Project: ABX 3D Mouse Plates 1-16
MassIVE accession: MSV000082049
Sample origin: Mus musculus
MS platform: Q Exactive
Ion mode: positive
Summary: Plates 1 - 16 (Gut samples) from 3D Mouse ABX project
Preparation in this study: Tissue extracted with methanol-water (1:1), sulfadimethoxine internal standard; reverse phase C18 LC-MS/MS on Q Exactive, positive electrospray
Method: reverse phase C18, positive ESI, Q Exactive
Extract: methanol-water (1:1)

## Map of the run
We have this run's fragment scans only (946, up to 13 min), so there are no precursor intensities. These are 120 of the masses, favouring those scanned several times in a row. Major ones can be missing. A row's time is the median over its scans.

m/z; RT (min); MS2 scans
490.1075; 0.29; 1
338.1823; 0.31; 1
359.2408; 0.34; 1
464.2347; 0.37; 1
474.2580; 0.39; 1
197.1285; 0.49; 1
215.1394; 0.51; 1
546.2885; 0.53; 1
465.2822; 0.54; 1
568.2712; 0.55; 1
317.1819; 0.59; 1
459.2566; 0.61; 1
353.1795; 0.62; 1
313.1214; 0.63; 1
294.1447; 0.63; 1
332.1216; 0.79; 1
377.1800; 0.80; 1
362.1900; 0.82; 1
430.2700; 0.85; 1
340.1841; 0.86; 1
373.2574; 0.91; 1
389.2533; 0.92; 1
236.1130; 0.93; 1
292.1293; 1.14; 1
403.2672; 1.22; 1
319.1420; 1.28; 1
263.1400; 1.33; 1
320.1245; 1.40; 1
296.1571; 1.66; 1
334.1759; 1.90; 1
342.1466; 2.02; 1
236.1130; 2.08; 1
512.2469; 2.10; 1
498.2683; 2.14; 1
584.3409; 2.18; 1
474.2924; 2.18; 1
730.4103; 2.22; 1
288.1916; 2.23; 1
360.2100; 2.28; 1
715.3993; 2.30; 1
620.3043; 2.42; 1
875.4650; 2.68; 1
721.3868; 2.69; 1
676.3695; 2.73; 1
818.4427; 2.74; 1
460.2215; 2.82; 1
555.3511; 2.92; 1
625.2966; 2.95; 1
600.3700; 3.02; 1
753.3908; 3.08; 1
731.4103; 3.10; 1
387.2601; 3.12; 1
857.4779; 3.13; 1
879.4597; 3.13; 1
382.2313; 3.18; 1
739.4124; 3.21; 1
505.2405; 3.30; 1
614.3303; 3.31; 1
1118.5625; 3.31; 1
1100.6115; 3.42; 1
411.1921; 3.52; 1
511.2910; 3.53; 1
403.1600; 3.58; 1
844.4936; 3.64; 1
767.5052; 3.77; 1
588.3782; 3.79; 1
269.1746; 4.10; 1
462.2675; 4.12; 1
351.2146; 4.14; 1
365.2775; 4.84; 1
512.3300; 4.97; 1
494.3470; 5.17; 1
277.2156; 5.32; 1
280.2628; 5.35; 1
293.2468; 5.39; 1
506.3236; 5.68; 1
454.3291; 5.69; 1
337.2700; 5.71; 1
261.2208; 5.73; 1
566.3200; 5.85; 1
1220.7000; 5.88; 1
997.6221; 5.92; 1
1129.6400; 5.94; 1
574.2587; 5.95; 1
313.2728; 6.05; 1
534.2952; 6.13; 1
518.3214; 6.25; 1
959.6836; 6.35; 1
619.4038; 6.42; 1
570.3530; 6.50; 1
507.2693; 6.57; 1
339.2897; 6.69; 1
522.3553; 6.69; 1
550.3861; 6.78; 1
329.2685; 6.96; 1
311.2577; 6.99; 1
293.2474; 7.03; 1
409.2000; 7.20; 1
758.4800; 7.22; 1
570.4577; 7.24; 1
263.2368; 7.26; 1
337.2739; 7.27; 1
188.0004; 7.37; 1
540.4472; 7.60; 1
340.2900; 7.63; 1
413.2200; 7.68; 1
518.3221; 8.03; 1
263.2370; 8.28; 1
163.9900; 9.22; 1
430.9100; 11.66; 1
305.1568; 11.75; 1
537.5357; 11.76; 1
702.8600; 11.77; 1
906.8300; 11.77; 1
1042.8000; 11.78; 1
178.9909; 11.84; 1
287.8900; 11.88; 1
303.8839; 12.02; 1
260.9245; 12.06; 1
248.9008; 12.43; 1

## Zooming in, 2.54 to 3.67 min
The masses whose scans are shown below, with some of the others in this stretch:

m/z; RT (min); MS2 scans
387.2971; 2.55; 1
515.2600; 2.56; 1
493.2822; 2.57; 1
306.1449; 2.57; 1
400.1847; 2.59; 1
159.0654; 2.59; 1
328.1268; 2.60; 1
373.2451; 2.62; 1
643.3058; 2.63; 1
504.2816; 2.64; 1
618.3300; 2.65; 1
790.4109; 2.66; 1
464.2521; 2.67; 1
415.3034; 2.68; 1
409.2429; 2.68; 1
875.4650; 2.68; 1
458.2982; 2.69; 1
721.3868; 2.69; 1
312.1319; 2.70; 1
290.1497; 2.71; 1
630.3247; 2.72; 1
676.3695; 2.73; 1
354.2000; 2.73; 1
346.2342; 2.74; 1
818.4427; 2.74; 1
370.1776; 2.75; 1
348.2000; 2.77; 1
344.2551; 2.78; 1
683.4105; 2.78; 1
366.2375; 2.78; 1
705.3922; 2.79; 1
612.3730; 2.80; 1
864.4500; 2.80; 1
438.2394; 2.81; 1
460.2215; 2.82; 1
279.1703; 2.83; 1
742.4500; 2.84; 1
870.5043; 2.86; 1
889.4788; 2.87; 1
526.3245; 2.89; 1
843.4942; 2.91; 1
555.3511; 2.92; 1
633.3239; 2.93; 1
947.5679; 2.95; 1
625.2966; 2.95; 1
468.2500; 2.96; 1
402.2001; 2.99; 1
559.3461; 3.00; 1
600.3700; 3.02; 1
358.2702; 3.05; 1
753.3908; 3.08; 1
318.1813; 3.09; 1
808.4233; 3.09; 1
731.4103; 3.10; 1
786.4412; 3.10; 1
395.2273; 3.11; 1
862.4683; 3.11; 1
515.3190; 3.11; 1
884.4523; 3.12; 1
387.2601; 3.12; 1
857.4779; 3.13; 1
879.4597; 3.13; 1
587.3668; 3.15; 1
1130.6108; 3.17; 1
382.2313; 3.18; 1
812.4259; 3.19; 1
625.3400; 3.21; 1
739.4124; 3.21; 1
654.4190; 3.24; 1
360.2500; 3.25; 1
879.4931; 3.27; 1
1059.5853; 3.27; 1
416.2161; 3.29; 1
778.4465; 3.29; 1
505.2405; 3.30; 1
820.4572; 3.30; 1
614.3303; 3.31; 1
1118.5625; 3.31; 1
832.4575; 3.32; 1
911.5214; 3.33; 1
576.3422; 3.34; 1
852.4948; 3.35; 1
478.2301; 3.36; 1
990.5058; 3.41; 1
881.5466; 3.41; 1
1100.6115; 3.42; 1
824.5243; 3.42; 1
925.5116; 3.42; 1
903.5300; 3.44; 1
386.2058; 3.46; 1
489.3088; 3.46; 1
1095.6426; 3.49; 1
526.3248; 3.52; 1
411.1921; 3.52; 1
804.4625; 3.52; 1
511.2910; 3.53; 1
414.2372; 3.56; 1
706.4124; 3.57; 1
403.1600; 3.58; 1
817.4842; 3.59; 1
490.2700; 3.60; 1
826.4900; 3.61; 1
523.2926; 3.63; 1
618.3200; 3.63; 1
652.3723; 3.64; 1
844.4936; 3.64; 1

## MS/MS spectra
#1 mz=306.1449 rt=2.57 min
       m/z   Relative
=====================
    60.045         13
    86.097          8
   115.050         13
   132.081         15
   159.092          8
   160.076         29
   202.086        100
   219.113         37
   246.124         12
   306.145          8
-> [M+H]+ of C15H19N3O4; probably COC(=O)C(Cc1c[nH]c2ccccc12)NC(=O)C(N)CO or a near isomer. (p = 0.75). Likely class: Carboxylic acids and derivatives.
Peak assignments:
  m/z 60.045 C2H6NO+
  m/z 86.097 C5H12N+
  m/z 115.050 C4H7N2O2+
  m/z 132.081 C9H10N+
  m/z 159.092 C10H11N2+
  m/z 160.076 C10H10NO+
  m/z 202.086 C12H12NO2+
  m/z 219.113 C12H15N2O2+ (loss of C3H5NO2)
  m/z 246.124 C13H16N3O2+ (loss of C2H4O2)
  m/z 306.145 precursor

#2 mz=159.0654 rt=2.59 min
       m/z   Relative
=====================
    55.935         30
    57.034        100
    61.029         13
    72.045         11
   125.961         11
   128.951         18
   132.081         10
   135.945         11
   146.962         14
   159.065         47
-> Tentative composition C7H11O4+. (p = 0.74).
Possible structures (probability):
  Glyceryl diacetate, CC(=O)OCC(CO)OC(C)=O as [M+H-H2O]+ (0.28)
  (3-acetyloxy-2-hydroxypropyl) acetate, CC(=O)OCC(O)COC(C)=O as [M+H-H2O]+ (0.06)
  2-acetyloxyprop-1-enyl acetate, CC(=O)OC=C(C)OC(C)=O as [M+H]+ (0.03)
  something else (0.63)
Peak assignments:
  m/z 57.034 C3H5O+
  m/z 61.029 C2H5O2+ (loss of C5H6O2)
  m/z 159.065 precursor

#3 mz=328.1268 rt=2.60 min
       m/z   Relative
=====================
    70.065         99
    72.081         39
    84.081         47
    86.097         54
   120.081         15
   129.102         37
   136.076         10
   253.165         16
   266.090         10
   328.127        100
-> Comes out with scan 1, and together they fit one molecule, C15H19N3O4, as [M+H]+ there and [M+Na]+ here. [M+Na]+ of C15H19N3O4; probably COC(=O)C(Cc1c[nH]c2ccccc12)NC(=O)C(N)CO or a near isomer. (p = 0.70). Likely class: Carboxylic acids and derivatives. Another ion of the same compound would help confirm this.
Peak assignments:
  m/z 70.065 C4H8N+
  m/z 72.081 C4H10N+
  m/z 84.081 C5H10N+
  m/z 86.097 C5H12N+
  m/z 120.081 C8H10N+
  m/z 129.102 C6H13N2O+
  m/z 136.076 C8H10NO+
  m/z 266.090 C13H13N3NaO2+ (loss of C2H6O2)
  m/z 328.127 precursor

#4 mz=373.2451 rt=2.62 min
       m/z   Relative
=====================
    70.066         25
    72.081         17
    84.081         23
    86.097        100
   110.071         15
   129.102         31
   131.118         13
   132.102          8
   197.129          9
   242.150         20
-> Tentatively Gln-Leu-Ile, CCC(C)C(NC(=O)C(CC(C)C)NC(=O)C(N)CCC(N)=O)C(=O)O or a related isomer (C17H32N4O5, [M+H]+). (p = 0.51).
Peak assignments:
  m/z 70.066 C4H8N+
  m/z 72.081 C4H10N+
  m/z 84.081 C5H10N+
  m/z 86.097 C5H12N+
  m/z 110.071 C5H8N3+
  m/z 129.102 C6H13N2O+
  m/z 131.118 C6H15N2O+
  m/z 132.102 C6H14NO2+
  m/z 197.129 C10H17N2O2+
  m/z 242.150 C11H20N3O3+

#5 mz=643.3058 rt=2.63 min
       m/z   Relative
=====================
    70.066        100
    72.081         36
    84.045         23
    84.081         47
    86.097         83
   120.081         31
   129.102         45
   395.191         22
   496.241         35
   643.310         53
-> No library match. Tentative formulas, best first: C30H47N2O13+ 0.10. Low-mass fragments fit 129.102 C6H13N2O+, 120.081 C8H10N+, 86.097 C5H12N+, 84.081 C5H10N+, 84.045 C4H6NO+, 72.081 C4H10N+, 70.066 C4H8N+. Often a marker: 120.081 (phenylalanine immonium), 86.097 (leucine or isoleucine immonium), 84.081 (lysine or pipecolate immonium); isomers are possible.

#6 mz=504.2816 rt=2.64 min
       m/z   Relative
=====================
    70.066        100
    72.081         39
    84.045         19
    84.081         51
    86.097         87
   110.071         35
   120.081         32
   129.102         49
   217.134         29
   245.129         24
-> Tentative composition C25H38N5O6+. (p = 0.69).
Peak assignments:
  m/z 70.066 C4H8N+
  m/z 72.081 C4H10N+
  m/z 84.045 C4H6NO+
  m/z 84.081 C5H10N+
  m/z 86.097 C5H12N+
  m/z 110.071 C5H8N3+
  m/z 120.081 C8H10N+
  m/z 129.102 C6H13N2O+
  m/z 217.134 C13H17N2O+
  m/z 245.129 C14H17N2O2+

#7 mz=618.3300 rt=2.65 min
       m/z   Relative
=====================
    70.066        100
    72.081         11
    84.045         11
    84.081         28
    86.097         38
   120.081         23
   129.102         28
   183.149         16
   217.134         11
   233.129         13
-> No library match. No confident formula. Low-mass fragments fit 129.102 C6H13N2O+, 120.081 C8H10N+, 86.097 C5H12N+, 84.081 C5H10N+, 84.045 C4H6NO+, 72.081 C4H10N+, 70.066 C4H8N+. Often a marker: 120.081 (phenylalanine immonium), 86.097 (leucine or isoleucine immonium), 84.081 (lysine or pipecolate immonium); isomers are possible.

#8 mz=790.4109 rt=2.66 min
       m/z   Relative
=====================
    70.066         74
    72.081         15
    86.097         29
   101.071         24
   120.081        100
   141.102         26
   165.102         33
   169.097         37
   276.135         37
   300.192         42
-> Tentative composition C36H56N9O11+. (p = 0.68).
Possible structures for C36H55N9O11 [M+H]+ (probability):
  CC(C)CC(NC(=O)C(C)NC(=O)C1CCCN1C(=O)C(CO)NC(=O)C(CCC(N)=O)NC(=O)C(CCC(N)=O)NC(=O)C(N)Cc1ccccc1)C(=O)O (in silico) (0.11)
  something else (0.89)
Peak assignments:
  m/z 70.066 C4H8N+
  m/z 72.081 C4H10N+
  m/z 86.097 C5H12N+
  m/z 101.071 C4H9N2O+
  m/z 120.081 C8H10N+
  m/z 141.102 C7H13N2O+
  m/z 165.102 C9H13N2O+
  m/z 169.097 C8H13N2O2+
  m/z 276.135 C14H18N3O3+
  m/z 300.192 C14H26N3O4+

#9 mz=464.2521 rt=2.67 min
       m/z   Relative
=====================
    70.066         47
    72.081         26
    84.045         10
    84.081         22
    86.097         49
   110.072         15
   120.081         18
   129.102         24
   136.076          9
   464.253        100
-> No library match. No confident formula. Low-mass fragments fit 136.076 C8H10NO+, 129.102 C6H13N2O+, 120.081 C8H10N+, 110.072 C5H8N3+, 86.097 C5H12N+, 84.081 C5H10N+, 84.045 C4H6NO+, 72.081 C4H10N+, 70.066 C4H8N+. Often a marker: 136.076 (tyrosine immonium), 120.081 (phenylalanine immonium), 110.072 (histidine immonium); isomers are possible.

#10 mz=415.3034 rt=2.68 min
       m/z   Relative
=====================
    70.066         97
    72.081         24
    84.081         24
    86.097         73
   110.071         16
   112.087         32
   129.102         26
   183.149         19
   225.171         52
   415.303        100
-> C19H39N6O4+; most likely C19H38N6O4 as [M+H]+. No structure assigned. (p = 0.96).
Peak assignments:
  m/z 70.066 C4H8N+
  m/z 72.081 C4H10N+
  m/z 84.081 C5H10N+
  m/z 86.097 C5H12N+
  m/z 110.071 C5H8N3+
  m/z 112.087 C5H10N3+
  m/z 129.102 C6H13N2O+
  m/z 183.149 C10H19N2O+
  m/z 225.171 C11H21N4O+
  m/z 415.303 precursor

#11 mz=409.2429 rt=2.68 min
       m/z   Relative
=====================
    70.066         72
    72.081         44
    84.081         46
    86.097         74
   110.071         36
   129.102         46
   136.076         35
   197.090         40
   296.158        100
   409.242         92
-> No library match. No confident formula. Low-mass fragments fit 136.076 C8H10NO+, 129.102 C6H13N2O+, 110.071 C5H8N3+, 86.097 C5H12N+, 84.081 C5H10N+, 72.081 C4H10N+, 70.066 C4H8N+. Often a marker: 136.076 (tyrosine immonium), 110.071 (histidine immonium), 86.097 (leucine or isoleucine immonium); isomers are possible.

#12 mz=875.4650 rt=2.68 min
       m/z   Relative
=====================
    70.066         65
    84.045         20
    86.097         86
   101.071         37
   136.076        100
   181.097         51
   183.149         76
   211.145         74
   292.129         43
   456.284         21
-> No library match. No confident formula. Low-mass fragments fit 136.076 C8H10NO+, 101.071 C4H9N2O+, 86.097 C5H12N+, 84.045 C4H6NO+, 70.066 C4H8N+. Often a marker: 136.076 (tyrosine immonium), 86.097 (leucine or isoleucine immonium), 84.045 (glutamate or glutamine fragment); isomers are possible.

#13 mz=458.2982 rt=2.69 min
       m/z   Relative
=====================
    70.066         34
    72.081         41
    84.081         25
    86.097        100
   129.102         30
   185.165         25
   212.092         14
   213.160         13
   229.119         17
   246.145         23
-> C21H40N5O6+; most likely C21H39N5O6 as [M+H]+. No structure assigned. (p = 0.88). Likely class: Polypeptides.
Peak assignments:
  m/z 70.066 C4H8N+
  m/z 72.081 C4H10N+
  m/z 84.081 C5H10N+
  m/z 86.097 C5H12N+
  m/z 129.102 C6H13N2O+
  m/z 185.165 C10H21N2O+
  m/z 212.092 C10H14NO4+
  m/z 213.160 C11H21N2O2+
  m/z 229.119 C10H17N2O4+
  m/z 246.145 C10H20N3O4+

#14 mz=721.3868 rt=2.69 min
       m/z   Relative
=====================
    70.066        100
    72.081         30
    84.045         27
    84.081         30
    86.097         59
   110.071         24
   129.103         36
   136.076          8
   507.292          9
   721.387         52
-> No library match. Tentative formulas, best first: C32H57N4O14+ 0.09. Low-mass fragments fit 136.076 C8H10NO+, 129.103 C6H13N2O+, 110.071 C5H8N3+, 86.097 C5H12N+, 84.081 C5H10N+, 84.045 C4H6NO+, 72.081 C4H10N+, 70.066 C4H8N+. Often a marker: 110.071 (histidine immonium), 86.097 (leucine or isoleucine immonium), 84.081 (lysine or pipecolate immonium); isomers are possible.

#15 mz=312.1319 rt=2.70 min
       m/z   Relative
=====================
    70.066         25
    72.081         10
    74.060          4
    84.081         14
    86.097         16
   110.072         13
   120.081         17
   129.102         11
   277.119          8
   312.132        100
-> [M+Na]+ of C15H19N3O3; probably COC(=O)C(Cc1c[nH]c2ccccc12)NC(=O)C(C)N or a near isomer. (p = 0.72). Likely class: Carboxylic acids and derivatives. Another ion of the same compound would help confirm this.
Peak assignments:
  m/z 70.066 C4H8N+
  m/z 72.081 C4H10N+
  m/z 74.060 C3H8NO+
  m/z 84.081 C5H10N+
  m/z 86.097 C5H12N+
  m/z 110.072 C5H8N3+
  m/z 120.081 C8H10N+
  m/z 129.102 C6H13N2O+
  m/z 312.132 precursor

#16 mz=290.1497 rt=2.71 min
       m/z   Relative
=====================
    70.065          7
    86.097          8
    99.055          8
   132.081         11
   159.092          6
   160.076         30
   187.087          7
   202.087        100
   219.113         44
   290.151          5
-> Appears at about the same time as scan 15, and the two masses fit one molecule, C15H19N3O3, as [M+Na]+ there and [M+H]+ here. [M+H]+ of C15H19N3O3; probably COC(=O)C(Cc1c[nH]c2ccccc12)NC(=O)C(C)N or a near isomer. (p = 0.77). Likely class: Carboxylic acids and derivatives.
Peak assignments:
  m/z 70.065 C4H8N+
  m/z 86.097 C5H12N+
  m/z 99.055 C4H7N2O+
  m/z 132.081 C9H10N+
  m/z 159.092 C10H11N2+
  m/z 160.076 C10H10NO+
  m/z 187.087 C11H11N2O+
  m/z 202.087 C12H12NO2+ (loss of C3H8N2O)
  m/z 219.113 C12H15N2O2+ (loss of C3H5NO)
  m/z 290.151 precursor

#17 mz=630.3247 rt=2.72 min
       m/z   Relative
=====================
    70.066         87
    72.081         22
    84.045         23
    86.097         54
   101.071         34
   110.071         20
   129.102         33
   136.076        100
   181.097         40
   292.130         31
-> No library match. No confident formula. Low-mass fragments fit 136.076 C8H10NO+, 129.102 C6H13N2O+, 110.071 C5H8N3+, 101.071 C4H9N2O+, 86.097 C5H12N+, 84.045 C4H6NO+, 72.081 C4H10N+, 70.066 C4H8N+. Often a marker: 136.076 (tyrosine immonium), 110.071 (histidine immonium), 86.097 (leucine or isoleucine immonium); isomers are possible.

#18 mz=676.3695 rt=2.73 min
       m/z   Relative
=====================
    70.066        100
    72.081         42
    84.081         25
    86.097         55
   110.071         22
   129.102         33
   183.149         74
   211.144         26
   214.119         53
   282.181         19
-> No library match. No confident formula. Low-mass fragments fit 129.102 C6H13N2O+, 110.071 C5H8N3+, 86.097 C5H12N+, 84.081 C5H10N+, 72.081 C4H10N+, 70.066 C4H8N+. Often a marker: 110.071 (histidine immonium), 86.097 (leucine or isoleucine immonium), 84.081 (lysine or pipecolate immonium); isomers are possible.

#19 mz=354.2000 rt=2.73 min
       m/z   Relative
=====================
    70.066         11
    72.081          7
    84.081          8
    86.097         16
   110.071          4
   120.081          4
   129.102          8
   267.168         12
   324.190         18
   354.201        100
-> Tentative composition C15H29N3NaO5+. (p = 0.54).
Peak assignments:
  m/z 70.066 C4H8N+
  m/z 72.081 C4H10N+
  m/z 84.081 C5H10N+
  m/z 86.097 C5H12N+
  m/z 110.071 C5H8N3+
  m/z 120.081 C8H10N+
  m/z 129.102 C6H13N2O+
  m/z 267.168 C12H24N2NaO3+ (loss of C3H5NO2)
  m/z 324.190 C14H27N3NaO4+ (loss of CH2O)
  m/z 354.201 precursor

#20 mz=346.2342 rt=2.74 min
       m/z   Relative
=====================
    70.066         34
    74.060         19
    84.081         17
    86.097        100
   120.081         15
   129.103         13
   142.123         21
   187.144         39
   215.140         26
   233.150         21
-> C16H32N3O5+; most likely C16H31N3O5 as [M+H]+. No structure assigned. (p = 0.95). Likely class: Polypeptides.
Possible structures for C16H31N3O5 [M+H]+ (probability):
  Thr-Ile-Ile, CCC(C)C(NC(=O)C(NC(=O)C(N)C(C)O)C(C)CC)C(=O)O (0.13)
  Thr-Ile-Leu, CCC(C)C(NC(=O)C(N)C(C)O)C(=O)NC(CC(C)C)C(=O)O (0.07)
  Thr-Leu-Ile, CCC(C)C(NC(=O)C(CC(C)C)NC(=O)C(N)C(C)O)C(=O)O (0.05)
  something else (0.75)
Peak assignments:
  m/z 70.066 C4H8N+
  m/z 74.060 C3H8NO+
  m/z 84.081 C5H10N+
  m/z 86.097 C5H12N+
  m/z 120.081 C8H10N+
  m/z 129.103 C6H13N2O+
  m/z 142.123 C8H16NO+
  m/z 187.144 C9H19N2O2+
  m/z 215.140 C10H19N2O3+
  m/z 233.150 C10H21N2O4+

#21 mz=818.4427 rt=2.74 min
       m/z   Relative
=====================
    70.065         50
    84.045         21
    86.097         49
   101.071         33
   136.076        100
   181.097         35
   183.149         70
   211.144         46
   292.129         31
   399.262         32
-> Tentative composition C38H60N9O11+. (p = 0.55).
Peak assignments:
  m/z 70.065 C4H8N+
  m/z 84.045 C4H6NO+
  m/z 86.097 C5H12N+
  m/z 101.071 C4H9N2O+
  m/z 136.076 C8H10NO+
  m/z 181.097 C9H13N2O2+
  m/z 183.149 C10H19N2O+
  m/z 211.144 C11H19N2O2+
  m/z 292.129 C14H18N3O4+

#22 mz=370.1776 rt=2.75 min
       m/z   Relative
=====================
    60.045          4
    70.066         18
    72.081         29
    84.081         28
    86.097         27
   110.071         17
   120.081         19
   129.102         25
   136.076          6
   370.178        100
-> Tentative composition C20H24N3O4+. Another ion of the same compound would help confirm this. (p = 0.74).
Peak assignments:
  m/z 60.045 C2H6NO+
  m/z 70.066 C4H8N+
  m/z 72.081 C4H10N+
  m/z 84.081 C5H10N+
  m/z 86.097 C5H12N+
  m/z 110.071 C5H8N3+
  m/z 120.081 C8H10N+
  m/z 129.102 C6H13N2O+
  m/z 136.076 C8H10NO+
  m/z 370.178 precursor

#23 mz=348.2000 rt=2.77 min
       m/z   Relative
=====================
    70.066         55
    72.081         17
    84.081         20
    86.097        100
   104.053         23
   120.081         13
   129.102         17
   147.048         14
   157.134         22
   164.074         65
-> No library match. No confident formula. Low-mass fragments fit 157.134 C8H17N2O+, 129.102 C6H13N2O+, 120.081 C8H10N+, 86.097 C5H12N+, 84.081 C5H10N+, 72.081 C4H10N+, 70.066 C4H8N+. Often a marker: 86.097 (leucine or isoleucine immonium), 84.081 (lysine or pipecolate immonium), 70.066 (proline immonium); isomers are possible.

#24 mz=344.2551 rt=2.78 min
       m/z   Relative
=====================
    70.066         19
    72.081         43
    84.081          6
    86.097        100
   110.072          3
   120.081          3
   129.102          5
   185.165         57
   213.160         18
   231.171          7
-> C17H34N3O4+; most likely C17H33N3O4 as [M+H]+. No structure assigned. (p = 0.98).
Possible structures for C17H33N3O4 [M+H]+ (probability):
  Val-Ile-Ile, CCC(C)C(NC(=O)C(NC(=O)C(N)C(C)C)C(C)CC)C(=O)O (0.06)
  Val-Ile-Leu, CCC(C)C(NC(=O)C(N)C(C)C)C(=O)NC(CC(C)C)C(=O)O (0.04)
  Val-Leu-Ile, CCC(C)C(NC(=O)C(CC(C)C)NC(=O)C(N)C(C)C)C(=O)O (0.03)
  something else (0.87)
Peak assignments:
  m/z 70.066 C4H8N+
  m/z 72.081 C4H10N+
  m/z 84.081 C5H10N+
  m/z 86.097 C5H12N+
  m/z 129.102 C6H13N2O+
  m/z 185.165 C10H21N2O+
  m/z 213.160 C11H21N2O2+
  m/z 231.171 C11H23N2O3+

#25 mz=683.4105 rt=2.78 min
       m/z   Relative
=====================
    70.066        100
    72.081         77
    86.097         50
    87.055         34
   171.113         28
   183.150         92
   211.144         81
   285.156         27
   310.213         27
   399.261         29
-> Tentative composition C31H55N8O9+. (p = 0.69).
Peak assignments:
  m/z 70.066 C4H8N+
  m/z 72.081 C4H10N+
  m/z 86.097 C5H12N+
  m/z 87.055 C3H7N2O+
  m/z 171.113 C8H15N2O2+
  m/z 183.150 C10H19N2O+
  m/z 211.144 C11H19N2O2+
  m/z 310.213 C16H28N3O3+

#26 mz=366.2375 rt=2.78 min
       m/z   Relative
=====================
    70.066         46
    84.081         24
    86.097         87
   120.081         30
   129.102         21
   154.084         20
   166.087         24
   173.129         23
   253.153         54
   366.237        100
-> Appears at about the same time as scan 24, and together they fit one molecule, C17H33N3O4, as [M+H]+ there and [M+Na]+ here. So this ion is probably C17H33N3NaO4+.
Peak assignments:
  m/z 70.066 C4H8N+
  m/z 84.081 C5H10N+
  m/z 86.097 C5H12N+
  m/z 120.081 C8H10N+
  m/z 129.102 C6H13N2O+
  m/z 154.084 C6H13NNaO2+
  m/z 166.087 C9H12NO2+
  m/z 173.129 C8H17N2O2+
  m/z 253.153 C11H22N2NaO3+
  m/z 366.237 precursor

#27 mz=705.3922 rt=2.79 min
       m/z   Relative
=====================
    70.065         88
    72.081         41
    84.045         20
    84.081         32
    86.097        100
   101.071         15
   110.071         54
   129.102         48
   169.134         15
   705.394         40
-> Tentative composition C33H53N8O9+. Another ion of the same compound would help confirm this. (p = 0.62).
Peak assignments:
  m/z 70.065 C4H8N+
  m/z 72.081 C4H10N+
  m/z 84.045 C4H6NO+
  m/z 84.081 C5H10N+
  m/z 86.097 C5H12N+
  m/z 101.071 C4H9N2O+
  m/z 110.071 C5H8N3+
  m/z 129.102 C6H13N2O+
  m/z 169.134 C9H17N2O+
  m/z 705.394 precursor

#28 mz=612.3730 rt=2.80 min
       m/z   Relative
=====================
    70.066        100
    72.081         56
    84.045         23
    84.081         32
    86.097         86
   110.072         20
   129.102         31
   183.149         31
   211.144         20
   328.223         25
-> Tentative composition C28H50N7O8+. This scan alone may not settle the call. (p = 0.56).
Peak assignments:
  m/z 70.066 C4H8N+
  m/z 72.081 C4H10N+
  m/z 84.045 C4H6NO+
  m/z 84.081 C5H10N+
  m/z 86.097 C5H12N+
  m/z 110.072 C5H8N3+
  m/z 129.102 C6H13N2O+
  m/z 183.149 C10H19N2O+
  m/z 211.144 C11H19N2O2+

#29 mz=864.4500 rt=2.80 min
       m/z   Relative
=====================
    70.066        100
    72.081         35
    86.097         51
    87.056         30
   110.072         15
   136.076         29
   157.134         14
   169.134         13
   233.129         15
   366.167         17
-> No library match. No confident formula. Low-mass fragments fit 169.134 C9H17N2O+, 157.134 C8H17N2O+, 136.076 C8H10NO+, 110.072 C5H8N3+, 87.056 C3H7N2O+, 86.097 C5H12N+, 72.081 C4H10N+, 70.066 C4H8N+. Often a marker: 136.076 (tyrosine immonium), 86.097 (leucine or isoleucine immonium), 70.066 (proline immonium); isomers are possible.

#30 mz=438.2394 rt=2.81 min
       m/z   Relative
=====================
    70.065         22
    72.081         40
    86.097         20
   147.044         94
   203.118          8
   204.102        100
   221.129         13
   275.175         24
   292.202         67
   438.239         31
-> Level 3: C25H31N3O4 | [M+H]+ | Dicoumaroyl Spermidine or isomer | O=C(C=Cc1ccc(O)cc1)NCCCCNCCCNC(=O)C=Cc1ccc(O)cc1. Belongs to Benzene and substituted derivatives.
Peak assignments:
  m/z 72.081 C4H10N+
  m/z 147.044 C9H7O2+
  m/z 203.118 C12H15N2O+
  m/z 204.102 C12H14NO2+
  m/z 221.129 C12H17N2O2+
  m/z 275.175 C16H23N2O2+
  m/z 292.202 C16H26N3O2+
  m/z 438.239 precursor

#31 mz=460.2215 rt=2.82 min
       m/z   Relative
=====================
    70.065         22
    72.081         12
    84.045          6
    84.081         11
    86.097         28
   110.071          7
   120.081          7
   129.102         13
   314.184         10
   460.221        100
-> Elutes with scan 30, and the two masses fit one molecule, C25H31N3O4, as [M+H]+ there and [M+Na]+ here. The ion is then C25H31N3NaO4+.
Possible structures for C25H31N3O4 [M+Na]+ (probability):
  Dicoumaroyl Spermidine, O=C(C=Cc1ccc(O)cc1)NCCCCNCCCNC(=O)C=Cc1ccc(O)cc1 (0.14)
  O=C1CC(c2ccc(O)cc2)NCCCN(C(=O)C=Cc2ccc(O)cc2)CCCCN1 (0.13)
  Lunarine, O=C1CCC23C=CC(=O)NCCCCNCCCNC(=O)C=Cc4ccc(c2c4)OC3C1 (0.08)
  something else (0.65)
Peak assignments:
  m/z 70.065 C4H8N+
  m/z 72.081 C4H10N+
  m/z 84.045 C4H6NO+
  m/z 84.081 C5H10N+
  m/z 86.097 C5H12N+
  m/z 110.071 C5H8N3+
  m/z 120.081 C8H10N+
  m/z 129.102 C6H13N2O+
  m/z 314.184 C16H25N3NaO2+
  m/z 460.221 precursor

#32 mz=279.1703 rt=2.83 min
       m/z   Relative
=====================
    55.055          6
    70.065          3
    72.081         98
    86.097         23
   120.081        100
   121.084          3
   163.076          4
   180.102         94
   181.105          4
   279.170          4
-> Tentatively COC(=O)C(Cc1ccccc1)NC(=O)C(N)C(C)C or a related isomer (C15H22N2O3, [M+H]+). (p = 0.59). Likely class: Carboxylic acids and derivatives.
Peak assignments:
  m/z 55.055 C4H7+
  m/z 72.081 C4H10N+
  m/z 86.097 C5H12N+
  m/z 120.081 C8H10N+
  m/z 180.102 C10H14NO2+ (loss of C5H9NO)
  m/z 279.170 precursor

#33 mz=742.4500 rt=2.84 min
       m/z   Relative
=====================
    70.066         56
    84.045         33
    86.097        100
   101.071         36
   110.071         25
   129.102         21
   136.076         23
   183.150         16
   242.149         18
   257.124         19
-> Tentative composition C38H60N7O8+. This scan alone may not settle the call. (p = 0.76).
Peak assignments:
  m/z 70.066 C4H8N+
  m/z 84.045 C4H6NO+
  m/z 86.097 C5H12N+
  m/z 101.071 C4H9N2O+
  m/z 110.071 C5H8N3+
  m/z 129.102 C6H13N2O+
  m/z 136.076 C8H10NO+
  m/z 183.150 C10H19N2O+
  m/z 242.149 C11H20N3O3+

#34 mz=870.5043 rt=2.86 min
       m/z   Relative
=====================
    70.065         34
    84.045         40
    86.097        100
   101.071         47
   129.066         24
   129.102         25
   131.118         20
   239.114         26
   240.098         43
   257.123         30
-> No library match. No confident formula. Low-mass fragments fit 131.118 C6H15N2O+, 129.102 C6H13N2O+, 129.066 C5H9N2O2+, 101.071 C4H9N2O+, 86.097 C5H12N+, 84.045 C4H6NO+, 70.065 C4H8N+. Often a marker: 86.097 (leucine or isoleucine immonium), 84.045 (glutamate or glutamine fragment), 70.065 (proline immonium); isomers are possible.

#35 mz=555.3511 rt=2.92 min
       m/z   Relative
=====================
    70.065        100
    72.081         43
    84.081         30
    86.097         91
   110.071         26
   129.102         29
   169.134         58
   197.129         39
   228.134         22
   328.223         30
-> C26H47N6O7+; most likely C26H46N6O7 as [M+H]+. No structure assigned. (p = 0.98). Likely class: Polypeptides.
Peak assignments:
  m/z 70.065 C4H8N+
  m/z 72.081 C4H10N+
  m/z 84.081 C5H10N+
  m/z 86.097 C5H12N+
  m/z 110.071 C5H8N3+
  m/z 129.102 C6H13N2O+
  m/z 169.134 C9H17N2O+
  m/z 197.129 C10H17N2O2+
  m/z 228.134 C10H18N3O3+
  m/z 328.223 C16H30N3O4+

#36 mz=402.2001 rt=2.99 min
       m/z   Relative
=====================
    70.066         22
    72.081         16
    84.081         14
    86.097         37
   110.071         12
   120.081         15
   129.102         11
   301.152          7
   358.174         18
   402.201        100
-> C19H29N3NaO5+; most likely C19H29N3O5 as [M+Na]+. No structure assigned. Another ion of the same compound would help confirm this. (p = 0.91).
Peak assignments:
  m/z 70.066 C4H8N+
  m/z 72.081 C4H10N+
  m/z 84.081 C5H10N+
  m/z 86.097 C5H12N+
  m/z 110.071 C5H8N3+
  m/z 120.081 C8H10N+
  m/z 129.102 C6H13N2O+
  m/z 301.152 C15H22N2NaO3+
  m/z 358.174 C17H25N3NaO4+ (loss of C2H4O)
  m/z 402.201 precursor

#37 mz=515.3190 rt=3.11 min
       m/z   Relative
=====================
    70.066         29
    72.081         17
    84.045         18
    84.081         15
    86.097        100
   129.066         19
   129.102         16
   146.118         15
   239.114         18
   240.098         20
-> C23H43N6O7+; most likely C23H42N6O7 as [M+H]+. No structure assigned. (p = 0.92).
Peak assignments:
  m/z 70.066 C4H8N+
  m/z 72.081 C4H10N+
  m/z 84.045 C4H6NO+
  m/z 84.081 C5H10N+
  m/z 86.097 C5H12N+
  m/z 129.066 C5H9N2O2+
  m/z 129.102 C6H13N2O+
  m/z 146.118 C7H16NO2+
  m/z 239.114 C10H15N4O3+
  m/z 240.098 C10H14N3O4+

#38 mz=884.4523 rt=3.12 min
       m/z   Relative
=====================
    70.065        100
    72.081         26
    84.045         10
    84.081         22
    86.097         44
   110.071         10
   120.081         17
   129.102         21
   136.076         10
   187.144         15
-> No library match. No confident formula. Low-mass fragments fit 136.076 C8H10NO+, 129.102 C6H13N2O+, 120.081 C8H10N+, 110.071 C5H8N3+, 86.097 C5H12N+, 84.081 C5H10N+, 84.045 C4H6NO+, 72.081 C4H10N+, 70.065 C4H8N+. Often a marker: 120.081 (phenylalanine immonium), 86.097 (leucine or isoleucine immonium), 84.081 (lysine or pipecolate immonium); isomers are possible.

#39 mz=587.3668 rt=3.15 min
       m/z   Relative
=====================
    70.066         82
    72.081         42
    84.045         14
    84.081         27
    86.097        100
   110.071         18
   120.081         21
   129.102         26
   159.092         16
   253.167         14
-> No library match. Tentative formulas, best first: C31H52N2NaO7+ 0.14. Low-mass fragments fit 159.092 C10H11N2+, 129.102 C6H13N2O+, 120.081 C8H10N+, 110.071 C5H8N3+, 86.097 C5H12N+, 84.081 C5H10N+, 84.045 C4H6NO+, 72.081 C4H10N+, 70.066 C4H8N+. Often a marker: 159.092 (tryptophan immonium), 120.081 (phenylalanine immonium), 110.071 (histidine immonium); isomers are possible.

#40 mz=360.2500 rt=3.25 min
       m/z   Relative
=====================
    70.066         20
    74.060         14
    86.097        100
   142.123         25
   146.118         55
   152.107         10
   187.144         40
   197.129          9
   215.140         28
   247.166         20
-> C17H34N3O5+; most likely C17H33N3O5 as [M+H]+. No structure assigned. (p = 0.96).
Peak assignments:
  m/z 70.066 C4H8N+
  m/z 74.060 C3H8NO+
  m/z 86.097 C5H12N+
  m/z 142.123 C8H16NO+
  m/z 146.118 C7H16NO2+
  m/z 152.107 C9H14NO+
  m/z 187.144 C9H19N2O2+
  m/z 197.129 C10H17N2O2+
  m/z 215.140 C10H19N2O3+
  m/z 247.166 C11H23N2O4+

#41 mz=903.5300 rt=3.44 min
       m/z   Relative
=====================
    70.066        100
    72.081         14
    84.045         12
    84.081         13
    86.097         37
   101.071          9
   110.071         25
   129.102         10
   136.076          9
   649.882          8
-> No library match. No confident formula. Low-mass fragments fit 136.076 C8H10NO+, 129.102 C6H13N2O+, 110.071 C5H8N3+, 101.071 C4H9N2O+, 86.097 C5H12N+, 84.081 C5H10N+, 84.045 C4H6NO+, 72.081 C4H10N+, 70.066 C4H8N+. Often a marker: 110.071 (histidine immonium), 86.097 (leucine or isoleucine immonium), 70.066 (proline immonium); isomers are possible.

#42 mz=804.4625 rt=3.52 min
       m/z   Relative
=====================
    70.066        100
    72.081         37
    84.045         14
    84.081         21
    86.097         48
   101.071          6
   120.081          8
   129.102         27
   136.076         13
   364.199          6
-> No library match. No confident formula. Low-mass fragments fit 129.102 C6H13N2O+, 120.081 C8H10N+, 101.071 C4H9N2O+, 86.097 C5H12N+, 84.081 C5H10N+, 84.045 C4H6NO+, 72.081 C4H10N+, 70.066 C4H8N+. Often a marker: 86.097 (leucine or isoleucine immonium), 84.081 (lysine or pipecolate immonium), 70.066 (proline immonium); isomers are possible.

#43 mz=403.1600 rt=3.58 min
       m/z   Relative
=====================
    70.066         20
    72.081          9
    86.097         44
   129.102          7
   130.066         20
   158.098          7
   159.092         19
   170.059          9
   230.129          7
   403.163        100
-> Ion C20H24FN4O2S+; neutral C20H23FN4O2S, RDBE 11; structure open.
Peak assignments:
  m/z 70.066 C4H8N+
  m/z 72.081 C4H10N+
  m/z 86.097 C5H12N+
  m/z 129.102 C6H13N2O+
  m/z 158.098 C8H13FNO+
  m/z 159.092 C10H11N2+
  m/z 403.163 precursor

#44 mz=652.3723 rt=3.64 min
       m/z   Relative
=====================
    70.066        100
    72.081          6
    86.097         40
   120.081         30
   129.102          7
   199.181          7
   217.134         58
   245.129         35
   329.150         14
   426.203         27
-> C35H50N5O7+; most likely C35H49N5O7 as [M+H]+. No structure assigned. (p = 0.91).
Peak assignments:
  m/z 70.066 C4H8N+
  m/z 72.081 C4H10N+
  m/z 86.097 C5H12N+
  m/z 120.081 C8H10N+
  m/z 129.102 C6H13N2O+
  m/z 199.181 C11H23N2O+
  m/z 217.134 C13H17N2O+
  m/z 245.129 C14H17N2O2+
  m/z 329.150 C18H21N2O4+
  m/z 426.203 C23H28N3O5+

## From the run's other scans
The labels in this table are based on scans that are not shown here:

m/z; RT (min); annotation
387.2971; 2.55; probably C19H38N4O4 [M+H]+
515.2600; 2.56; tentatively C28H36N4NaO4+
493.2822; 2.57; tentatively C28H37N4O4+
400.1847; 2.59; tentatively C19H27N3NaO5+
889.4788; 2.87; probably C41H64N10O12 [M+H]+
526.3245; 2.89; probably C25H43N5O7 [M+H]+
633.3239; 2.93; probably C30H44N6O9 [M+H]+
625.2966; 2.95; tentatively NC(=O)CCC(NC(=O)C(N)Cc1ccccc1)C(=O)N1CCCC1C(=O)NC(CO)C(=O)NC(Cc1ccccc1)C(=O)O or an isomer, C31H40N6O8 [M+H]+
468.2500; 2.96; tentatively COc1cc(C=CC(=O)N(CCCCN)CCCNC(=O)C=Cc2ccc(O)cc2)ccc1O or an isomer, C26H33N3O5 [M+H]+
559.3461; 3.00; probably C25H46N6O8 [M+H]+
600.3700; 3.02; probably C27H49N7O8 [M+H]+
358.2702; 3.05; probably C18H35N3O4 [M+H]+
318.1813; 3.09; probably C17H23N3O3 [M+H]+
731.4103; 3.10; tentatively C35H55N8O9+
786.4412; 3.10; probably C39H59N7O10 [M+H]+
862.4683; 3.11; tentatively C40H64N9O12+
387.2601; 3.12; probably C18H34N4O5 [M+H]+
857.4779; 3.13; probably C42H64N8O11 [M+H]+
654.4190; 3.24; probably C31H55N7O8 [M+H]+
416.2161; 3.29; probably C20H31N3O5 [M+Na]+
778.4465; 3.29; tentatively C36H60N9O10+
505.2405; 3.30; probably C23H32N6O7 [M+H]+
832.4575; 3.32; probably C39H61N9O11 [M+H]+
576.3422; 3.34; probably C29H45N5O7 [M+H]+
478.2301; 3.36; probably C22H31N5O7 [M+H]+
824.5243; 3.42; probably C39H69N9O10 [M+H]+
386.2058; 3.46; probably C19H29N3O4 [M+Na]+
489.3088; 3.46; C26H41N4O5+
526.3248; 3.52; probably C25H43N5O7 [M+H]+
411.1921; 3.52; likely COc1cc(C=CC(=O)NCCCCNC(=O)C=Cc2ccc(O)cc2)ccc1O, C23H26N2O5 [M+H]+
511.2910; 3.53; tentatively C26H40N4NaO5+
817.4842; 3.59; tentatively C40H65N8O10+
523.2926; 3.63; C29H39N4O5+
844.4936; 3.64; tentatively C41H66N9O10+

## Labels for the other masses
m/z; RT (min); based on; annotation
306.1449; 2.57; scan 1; likely COC(=O)C(Cc1c[nH]c2ccccc12)NC(=O)C(N)CO or an isomer, C15H19N3O4 [M+H]+
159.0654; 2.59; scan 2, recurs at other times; tentatively C7H11O4+ (perhaps background, or a peak's tail)
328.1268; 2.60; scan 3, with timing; probably [M+Na]+ of the molecule that gives 306.1449 (likely COC(=O)C(Cc1c[nH]c2ccccc12)NC(=O)C(N)CO or an isomer)
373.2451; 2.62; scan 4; tentatively Gln-Leu-Ile or an isomer, C17H32N4O5 [M+H]+
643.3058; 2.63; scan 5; not assigned
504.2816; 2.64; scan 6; tentatively C25H38N5O6+
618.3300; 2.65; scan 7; not assigned
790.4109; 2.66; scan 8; tentatively C36H56N9O11+
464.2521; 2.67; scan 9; not assigned
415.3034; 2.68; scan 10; probably C19H38N6O4 [M+H]+
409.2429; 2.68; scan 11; not assigned
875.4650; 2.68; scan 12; not assigned
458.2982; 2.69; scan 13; probably C21H39N5O6 [M+H]+
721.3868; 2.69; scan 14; not assigned
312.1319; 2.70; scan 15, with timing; probably [M+Na]+ of the molecule that gives 290.1497 (likely COC(=O)C(Cc1c[nH]c2ccccc12)NC(=O)C(C)N or an isomer)
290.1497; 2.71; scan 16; likely COC(=O)C(Cc1c[nH]c2ccccc12)NC(=O)C(C)N or an isomer, C15H19N3O3 [M+H]+
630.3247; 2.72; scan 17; not assigned
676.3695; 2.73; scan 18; not assigned
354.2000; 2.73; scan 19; tentatively C15H29N3NaO5+
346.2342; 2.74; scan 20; probably C16H31N3O5 [M+H]+
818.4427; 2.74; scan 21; tentatively C38H60N9O11+
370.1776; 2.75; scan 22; tentatively C20H24N3O4+
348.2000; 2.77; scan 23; not assigned
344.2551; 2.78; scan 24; probably C17H33N3O4 [M+H]+
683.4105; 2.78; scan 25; tentatively C31H55N8O9+
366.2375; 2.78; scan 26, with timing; probably [M+Na]+ of the molecule that gives 344.2551 (C17H33N3O4)
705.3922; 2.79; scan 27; tentatively C33H53N8O9+
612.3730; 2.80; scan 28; tentatively C28H50N7O8+
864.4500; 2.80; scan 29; not assigned
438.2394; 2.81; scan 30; tentatively Dicoumaroyl Spermidine or an isomer, C25H31N3O4 [M+H]+
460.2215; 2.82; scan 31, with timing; probably [M+Na]+ of the molecule that gives 438.2394 (tentatively Dicoumaroyl Spermidine or an isomer)
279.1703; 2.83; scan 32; tentatively COC(=O)C(Cc1ccccc1)NC(=O)C(N)C(C)C or an isomer, C15H22N2O3 [M+H]+
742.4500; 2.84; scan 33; tentatively C38H60N7O8+
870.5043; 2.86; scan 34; not assigned
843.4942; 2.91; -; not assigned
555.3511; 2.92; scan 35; probably C26H46N6O7 [M+H]+
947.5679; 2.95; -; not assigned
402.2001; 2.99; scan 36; probably C19H29N3O5 [M+Na]+
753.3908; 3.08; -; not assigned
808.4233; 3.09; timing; probably [M+Na]+ of the molecule that gives 786.4412 (C39H59N7O10)
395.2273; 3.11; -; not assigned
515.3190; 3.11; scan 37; probably C23H42N6O7 [M+H]+
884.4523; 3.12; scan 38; not assigned
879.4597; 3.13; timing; probably [M+Na]+ of the molecule that gives 857.4779 (C42H64N8O11)
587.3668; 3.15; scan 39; not assigned
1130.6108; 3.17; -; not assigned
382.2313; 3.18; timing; probably [M+Na]+ of the molecule that gives 360.2500 (C17H33N3O5)
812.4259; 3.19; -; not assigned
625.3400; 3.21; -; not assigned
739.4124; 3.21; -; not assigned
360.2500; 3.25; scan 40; probably C17H33N3O5 [M+H]+
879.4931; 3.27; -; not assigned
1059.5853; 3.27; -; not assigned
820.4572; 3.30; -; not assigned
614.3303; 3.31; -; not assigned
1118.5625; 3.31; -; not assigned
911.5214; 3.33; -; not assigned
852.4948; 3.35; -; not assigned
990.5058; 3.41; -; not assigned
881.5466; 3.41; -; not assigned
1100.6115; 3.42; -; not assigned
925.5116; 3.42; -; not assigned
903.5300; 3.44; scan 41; not assigned
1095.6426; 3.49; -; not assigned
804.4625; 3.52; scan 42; not assigned
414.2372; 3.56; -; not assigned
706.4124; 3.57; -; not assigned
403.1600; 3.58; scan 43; C20H24FN4O2S+
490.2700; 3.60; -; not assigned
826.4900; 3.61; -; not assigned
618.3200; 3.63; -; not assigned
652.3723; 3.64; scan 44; probably C35H49N5O7 [M+H]+

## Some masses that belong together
- At 2.57 min, 2 masses probably come from one molecule, likely COC(=O)C(Cc1c[nH]c2ccccc12)NC(=O)C(N)CO or an isomer (C15H19N3O4): 306.1449 [M+H]+ and 328.1268 [M+Na]+.
- At 2.71 min, 2 masses probably come from one molecule, likely COC(=O)C(Cc1c[nH]c2ccccc12)NC(=O)C(C)N or an isomer (C15H19N3O3): 290.1497 [M+H]+ and 312.1319 [M+Na]+.
- At 2.78 min, 2 masses probably come from one molecule, C17H33N3O4: 344.2551 [M+H]+ and 366.2375 [M+Na]+.
- At 2.81 min, 2 masses probably come from one molecule, tentatively Dicoumaroyl Spermidine or an isomer (C25H31N3O4): 438.2394 [M+H]+ and 460.2215 [M+Na]+.
- At 3.10 min, 2 masses probably come from one molecule, C39H59N7O10: 786.4412 [M+H]+ and 808.4233 [M+Na]+.
- At 3.13 min, 2 masses probably come from one molecule, C42H64N8O11: 857.4779 [M+H]+ and 879.4597 [M+Na]+.
- At 3.25 min, 2 masses probably come from one molecule, C17H33N3O5: 360.2500 [M+H]+ and 382.2313 [M+Na]+.